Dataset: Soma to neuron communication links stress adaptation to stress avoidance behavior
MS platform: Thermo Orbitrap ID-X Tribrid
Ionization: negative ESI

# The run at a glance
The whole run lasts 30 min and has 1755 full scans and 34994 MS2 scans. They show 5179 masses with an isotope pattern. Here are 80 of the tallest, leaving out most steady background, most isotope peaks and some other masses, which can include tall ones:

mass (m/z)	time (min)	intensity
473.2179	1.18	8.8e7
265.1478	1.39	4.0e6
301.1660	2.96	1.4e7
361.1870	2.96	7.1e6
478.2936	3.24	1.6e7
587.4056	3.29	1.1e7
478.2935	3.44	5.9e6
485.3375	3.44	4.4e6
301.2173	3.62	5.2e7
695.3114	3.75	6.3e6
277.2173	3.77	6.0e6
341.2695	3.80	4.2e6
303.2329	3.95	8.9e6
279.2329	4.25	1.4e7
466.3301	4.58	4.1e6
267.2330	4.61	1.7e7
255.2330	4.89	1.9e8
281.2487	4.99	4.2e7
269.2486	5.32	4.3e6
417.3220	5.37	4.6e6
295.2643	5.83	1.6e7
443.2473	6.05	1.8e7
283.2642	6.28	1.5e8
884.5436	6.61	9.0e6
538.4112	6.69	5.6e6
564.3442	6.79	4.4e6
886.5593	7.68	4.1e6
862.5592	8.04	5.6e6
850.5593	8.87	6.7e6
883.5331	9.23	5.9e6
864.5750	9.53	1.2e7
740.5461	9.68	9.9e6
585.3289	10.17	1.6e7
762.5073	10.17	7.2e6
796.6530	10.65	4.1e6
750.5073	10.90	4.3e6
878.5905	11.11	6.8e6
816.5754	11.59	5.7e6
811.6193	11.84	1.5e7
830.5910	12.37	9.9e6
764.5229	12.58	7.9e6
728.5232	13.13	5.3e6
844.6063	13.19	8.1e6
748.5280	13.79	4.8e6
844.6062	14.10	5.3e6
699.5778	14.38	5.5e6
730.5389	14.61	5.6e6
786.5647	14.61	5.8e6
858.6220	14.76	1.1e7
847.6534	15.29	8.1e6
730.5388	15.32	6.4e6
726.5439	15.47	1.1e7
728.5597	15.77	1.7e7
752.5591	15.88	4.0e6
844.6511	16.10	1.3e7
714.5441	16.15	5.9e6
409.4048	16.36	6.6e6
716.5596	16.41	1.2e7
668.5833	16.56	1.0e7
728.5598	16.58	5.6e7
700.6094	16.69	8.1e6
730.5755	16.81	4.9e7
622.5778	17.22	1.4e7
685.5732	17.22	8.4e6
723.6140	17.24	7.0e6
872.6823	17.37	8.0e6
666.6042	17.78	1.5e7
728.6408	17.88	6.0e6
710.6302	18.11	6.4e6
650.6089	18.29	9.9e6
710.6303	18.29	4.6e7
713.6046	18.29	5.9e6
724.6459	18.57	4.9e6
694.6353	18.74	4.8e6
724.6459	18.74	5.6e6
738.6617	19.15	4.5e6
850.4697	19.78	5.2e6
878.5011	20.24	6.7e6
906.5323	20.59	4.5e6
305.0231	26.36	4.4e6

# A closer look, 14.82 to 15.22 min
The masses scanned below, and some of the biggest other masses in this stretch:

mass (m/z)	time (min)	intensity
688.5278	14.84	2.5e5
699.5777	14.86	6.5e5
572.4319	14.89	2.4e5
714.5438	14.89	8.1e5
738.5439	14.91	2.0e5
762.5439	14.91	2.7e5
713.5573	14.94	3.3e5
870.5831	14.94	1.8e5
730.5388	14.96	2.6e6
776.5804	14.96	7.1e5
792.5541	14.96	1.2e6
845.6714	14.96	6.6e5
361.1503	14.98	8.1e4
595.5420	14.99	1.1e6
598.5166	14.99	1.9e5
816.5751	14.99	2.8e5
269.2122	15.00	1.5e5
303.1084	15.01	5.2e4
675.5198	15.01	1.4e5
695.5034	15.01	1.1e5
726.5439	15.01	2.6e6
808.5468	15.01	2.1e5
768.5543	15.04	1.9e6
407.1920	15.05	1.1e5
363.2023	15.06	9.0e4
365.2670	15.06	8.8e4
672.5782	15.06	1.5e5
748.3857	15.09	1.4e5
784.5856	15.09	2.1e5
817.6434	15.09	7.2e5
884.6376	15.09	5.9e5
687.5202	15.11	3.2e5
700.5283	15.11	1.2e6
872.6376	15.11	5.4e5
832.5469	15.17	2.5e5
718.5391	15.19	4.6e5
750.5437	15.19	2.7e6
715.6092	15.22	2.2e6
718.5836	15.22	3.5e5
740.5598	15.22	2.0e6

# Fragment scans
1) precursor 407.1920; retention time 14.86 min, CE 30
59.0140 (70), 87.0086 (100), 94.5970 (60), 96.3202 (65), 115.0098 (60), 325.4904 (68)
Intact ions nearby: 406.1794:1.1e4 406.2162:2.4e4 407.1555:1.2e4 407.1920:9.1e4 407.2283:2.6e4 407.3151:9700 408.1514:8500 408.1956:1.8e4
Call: Ion formula C18H31O10-; adduct and structure open. Much of the strong signal is not assigned to this ion.

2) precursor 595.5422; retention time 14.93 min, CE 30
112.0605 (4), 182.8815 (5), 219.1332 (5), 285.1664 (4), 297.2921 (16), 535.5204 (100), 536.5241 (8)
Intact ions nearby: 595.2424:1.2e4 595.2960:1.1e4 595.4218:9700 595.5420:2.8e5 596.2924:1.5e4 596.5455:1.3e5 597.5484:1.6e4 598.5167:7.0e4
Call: Ion C36H71N2O4-, likely [M+CH3COO]- of C34H68N2O2; structure open. Estimated probability 0.92.
Fragment ions:
  297.2921 = C18H37N2O-
  535.5204 = C34H67N2O2-
Possible structures for C34H68N2O2 [M+CH3COO]- (probability):
  N-[2-(hexadecanoylamino)ethyl]hexadecanamide, CCCCCCCCCCCCCCCC(=O)NCCNC(=O)CCCCCCCCCCCCCCC: 0.18
  N-[1-(hexadecanoylamino)ethyl]hexadecanamide, CCCCCCCCCCCCCCCC(=O)NC(C)NC(=O)CCCCCCCCCCCCCCC: 0.05
  not listed: 0.77

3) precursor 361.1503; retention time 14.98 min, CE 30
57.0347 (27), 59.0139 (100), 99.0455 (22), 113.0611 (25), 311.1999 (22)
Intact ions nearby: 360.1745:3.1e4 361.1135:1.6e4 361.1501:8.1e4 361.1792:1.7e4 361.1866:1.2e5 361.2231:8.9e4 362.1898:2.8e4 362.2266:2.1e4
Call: Best ion formula, uncertain: C16H25O9-. Estimated probability 0.74. The spectrum may be mixed.
Fragment ions:
  57.0347 = C3H5O-
  59.0139 = C2H3O2-
  99.0455 = C5H7O2-
  113.0611 = C6H9O2-

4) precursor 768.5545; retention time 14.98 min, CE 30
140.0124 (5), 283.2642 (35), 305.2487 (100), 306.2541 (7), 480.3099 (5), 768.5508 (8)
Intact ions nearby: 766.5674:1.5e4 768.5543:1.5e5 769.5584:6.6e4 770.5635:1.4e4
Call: phosphatidylethanolamine; PE 18:0_20:3; C43H80NO8P; [M-H]-.
Fragment ions:
  140.0124 = C2H7NO4P-
  283.2642 = C18H35O2-
  305.2487 = C20H33O2-
  480.3099 = C23H47NO7P-
  768.5508 = C43H79NO8P- precursor

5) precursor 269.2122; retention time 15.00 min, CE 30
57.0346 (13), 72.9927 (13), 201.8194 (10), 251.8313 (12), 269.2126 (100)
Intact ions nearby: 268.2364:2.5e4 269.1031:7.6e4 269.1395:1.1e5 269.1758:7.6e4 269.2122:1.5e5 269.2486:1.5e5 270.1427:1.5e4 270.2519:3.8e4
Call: Best ion formula, uncertain: C16H29O3-. Estimated probability 0.85. The spectrum may be mixed.
Fragment ions:
  57.0346 = C3H5O-
  72.9927 = C2HO3-
  269.2126 = C16H29O3- precursor

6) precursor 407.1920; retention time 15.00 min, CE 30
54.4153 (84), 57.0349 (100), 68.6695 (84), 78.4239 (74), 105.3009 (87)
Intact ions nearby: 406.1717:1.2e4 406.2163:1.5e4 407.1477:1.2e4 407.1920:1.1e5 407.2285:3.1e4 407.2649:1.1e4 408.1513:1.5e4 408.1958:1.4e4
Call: Best ion formula, uncertain: C18H31O10-. This scan alone may not settle the call. Much of the strong signal is not assigned to this ion.

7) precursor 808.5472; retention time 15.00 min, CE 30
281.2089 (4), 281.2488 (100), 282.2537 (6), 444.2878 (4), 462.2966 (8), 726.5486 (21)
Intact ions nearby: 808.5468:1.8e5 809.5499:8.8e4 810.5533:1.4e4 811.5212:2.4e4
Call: Best ion formula, uncertain: C45H79NO9P-. This ion alone may not settle the call. Estimated probability 0.56.
Fragment ions:
  281.2488 = C18H33O2-
  444.2878 = C23H43NO5P-

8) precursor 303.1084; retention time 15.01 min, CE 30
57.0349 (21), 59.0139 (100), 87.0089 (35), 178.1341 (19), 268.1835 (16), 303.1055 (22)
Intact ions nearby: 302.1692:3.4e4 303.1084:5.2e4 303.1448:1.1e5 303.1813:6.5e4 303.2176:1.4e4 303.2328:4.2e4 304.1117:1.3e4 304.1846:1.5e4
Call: Best ion formula, uncertain: C13H19O8-. Estimated probability 0.85. The spectrum may be mixed.
Fragment ions:
  57.0349 = C3H5O-
  59.0139 = C2H3O2-
  87.0089 = C3H3O3-
  303.1055 = C13H19O8- precursor

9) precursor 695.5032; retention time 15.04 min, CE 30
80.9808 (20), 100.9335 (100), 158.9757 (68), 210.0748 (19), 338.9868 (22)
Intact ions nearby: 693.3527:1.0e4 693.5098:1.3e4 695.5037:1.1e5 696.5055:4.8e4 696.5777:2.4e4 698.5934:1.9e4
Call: Likely inorganic or metal-containing ion. Estimated probability 0.65.

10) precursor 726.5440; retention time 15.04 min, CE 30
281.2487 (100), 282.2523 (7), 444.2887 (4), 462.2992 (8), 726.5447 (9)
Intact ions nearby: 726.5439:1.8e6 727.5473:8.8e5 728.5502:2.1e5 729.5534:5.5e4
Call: Lipid PE O-36:3 (C41H78NO7P, [M-H]-); chains and positions are not fixed. Estimated probability 0.98.
Fragment ions:
  281.2487 = C18H33O2-
  462.2992 = C23H45NO6P-
  726.5447 = C41H77NO7P- precursor

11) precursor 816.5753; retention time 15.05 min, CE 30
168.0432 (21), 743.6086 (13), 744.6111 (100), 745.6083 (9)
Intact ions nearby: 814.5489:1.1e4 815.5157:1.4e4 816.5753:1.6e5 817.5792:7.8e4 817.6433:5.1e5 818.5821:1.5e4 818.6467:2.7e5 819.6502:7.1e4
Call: Best ion formula, uncertain: C44H83NO10P-. Much of the strong signal is not assigned to this ion.

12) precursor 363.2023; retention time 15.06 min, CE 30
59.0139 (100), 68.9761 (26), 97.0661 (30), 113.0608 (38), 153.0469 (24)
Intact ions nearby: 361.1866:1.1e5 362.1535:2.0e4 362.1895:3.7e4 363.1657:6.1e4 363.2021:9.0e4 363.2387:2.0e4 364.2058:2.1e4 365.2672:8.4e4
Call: Best ion formula, uncertain: C17H31O8-. Estimated probability 0.72.
Fragment ions:
  59.0139 = C2H3O2-
  97.0661 = C6H9O-
  113.0608 = C6H9O2-

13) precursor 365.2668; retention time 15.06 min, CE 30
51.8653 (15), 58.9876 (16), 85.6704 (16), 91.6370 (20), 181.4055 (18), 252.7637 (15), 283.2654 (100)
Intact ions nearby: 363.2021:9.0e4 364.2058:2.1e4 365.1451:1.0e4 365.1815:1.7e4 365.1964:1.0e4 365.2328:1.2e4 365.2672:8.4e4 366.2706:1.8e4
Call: Best ion formula, uncertain: C20H38NaO4-. This ion alone may not settle the call. Much of the strong signal is not assigned to this ion.

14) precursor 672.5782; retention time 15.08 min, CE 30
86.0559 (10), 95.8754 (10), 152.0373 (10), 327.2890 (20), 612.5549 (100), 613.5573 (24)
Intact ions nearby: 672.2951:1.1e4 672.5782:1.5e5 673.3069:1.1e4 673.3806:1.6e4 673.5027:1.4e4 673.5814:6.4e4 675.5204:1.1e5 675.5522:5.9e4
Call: Ion formula C39H78NO7-; adduct and structure open.

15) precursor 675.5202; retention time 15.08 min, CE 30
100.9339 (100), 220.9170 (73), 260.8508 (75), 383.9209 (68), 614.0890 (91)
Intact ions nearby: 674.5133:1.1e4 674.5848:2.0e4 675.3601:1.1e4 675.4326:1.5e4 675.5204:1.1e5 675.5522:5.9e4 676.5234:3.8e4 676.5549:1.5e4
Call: Likely inorganic or metal-containing ion. Estimated probability 0.65.

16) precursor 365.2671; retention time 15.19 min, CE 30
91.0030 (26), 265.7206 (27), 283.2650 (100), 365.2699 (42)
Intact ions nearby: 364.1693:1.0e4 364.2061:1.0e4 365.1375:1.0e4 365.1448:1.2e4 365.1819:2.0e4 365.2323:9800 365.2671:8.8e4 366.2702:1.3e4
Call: Ion formula C20H38NaO4-; adduct and structure open. This ion alone may not settle the call. Estimated probability 0.91.
Fragment ions:
  91.0030 = C2H3O4-
  283.2650 = C18H35O2-
  365.2699 = C20H38NaO4- precursor

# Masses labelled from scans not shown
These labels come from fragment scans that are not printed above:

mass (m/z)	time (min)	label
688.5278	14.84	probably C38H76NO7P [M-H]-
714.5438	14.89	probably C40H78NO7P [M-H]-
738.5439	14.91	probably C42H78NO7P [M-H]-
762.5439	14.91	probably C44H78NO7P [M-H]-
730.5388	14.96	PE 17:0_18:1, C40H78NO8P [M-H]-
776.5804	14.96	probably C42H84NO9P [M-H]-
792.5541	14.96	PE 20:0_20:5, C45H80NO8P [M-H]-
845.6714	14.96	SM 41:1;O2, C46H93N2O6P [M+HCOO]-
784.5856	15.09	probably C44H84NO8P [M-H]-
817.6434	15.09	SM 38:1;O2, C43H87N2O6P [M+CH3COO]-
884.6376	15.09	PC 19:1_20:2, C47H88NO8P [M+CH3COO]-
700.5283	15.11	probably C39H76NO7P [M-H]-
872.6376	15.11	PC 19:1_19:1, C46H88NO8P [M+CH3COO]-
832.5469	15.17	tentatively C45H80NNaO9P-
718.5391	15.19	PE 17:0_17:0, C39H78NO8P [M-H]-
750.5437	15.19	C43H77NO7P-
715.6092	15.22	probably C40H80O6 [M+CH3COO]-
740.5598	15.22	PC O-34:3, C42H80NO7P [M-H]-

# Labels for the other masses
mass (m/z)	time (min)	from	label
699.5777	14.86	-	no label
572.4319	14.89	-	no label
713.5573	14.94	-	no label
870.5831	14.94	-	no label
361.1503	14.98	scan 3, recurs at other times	tentatively C16H25O9- (the spectrum may be mixed) (perhaps background, or a peak's tail)
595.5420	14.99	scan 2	probably C34H68N2O2 [M+CH3COO]-
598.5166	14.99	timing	probably [M+NO3]- of the molecule that gives 595.5420 (C34H68N2O2)
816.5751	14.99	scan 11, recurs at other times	tentatively C44H83NO10P- (the spectrum may be mixed) (perhaps background, or a peak's tail)
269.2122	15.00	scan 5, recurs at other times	tentatively C16H29O3- (the spectrum may be mixed) (perhaps background, or a peak's tail)
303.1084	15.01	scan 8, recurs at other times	tentatively C13H19O8- (the spectrum may be mixed) (perhaps background, or a peak's tail)
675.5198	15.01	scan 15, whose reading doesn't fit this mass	no label
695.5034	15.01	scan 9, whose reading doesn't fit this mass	no label
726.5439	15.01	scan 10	PE O-36:3, C41H78NO7P [M-H]-
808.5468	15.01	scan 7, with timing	tentatively C45H79NO9P-, though it may just be [M-H+CH3COONa]- of the molecule that gives 726.5439 (PE O-36:3)
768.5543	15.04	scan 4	PE 18:0_20:3, C43H80NO8P [M-H]-
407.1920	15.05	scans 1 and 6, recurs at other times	probably C18H31O10- (the spectrum may be mixed) (perhaps background, or a peak's tail)
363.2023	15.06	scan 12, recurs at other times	tentatively C17H31O8- (perhaps background, or a peak's tail)
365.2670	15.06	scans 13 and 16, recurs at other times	tentatively C20H38NaO4- (the spectrum may be mixed) (perhaps background, or a peak's tail)
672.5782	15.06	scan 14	probably C39H78NO7-
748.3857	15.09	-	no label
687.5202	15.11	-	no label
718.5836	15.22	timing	probably [M+NO3]- of the molecule that gives 715.6092 (C40H80O6)

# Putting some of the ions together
- At 14.99 min, 2 masses probably come from one molecule, C34H68N2O2: 595.5420 [M+CH3COO]- and 598.5166 [M+NO3]-.
- At 15.22 min, 2 masses probably come from one molecule, C40H80O6: 715.6092 [M+CH3COO]- and 718.5836 [M+NO3]-.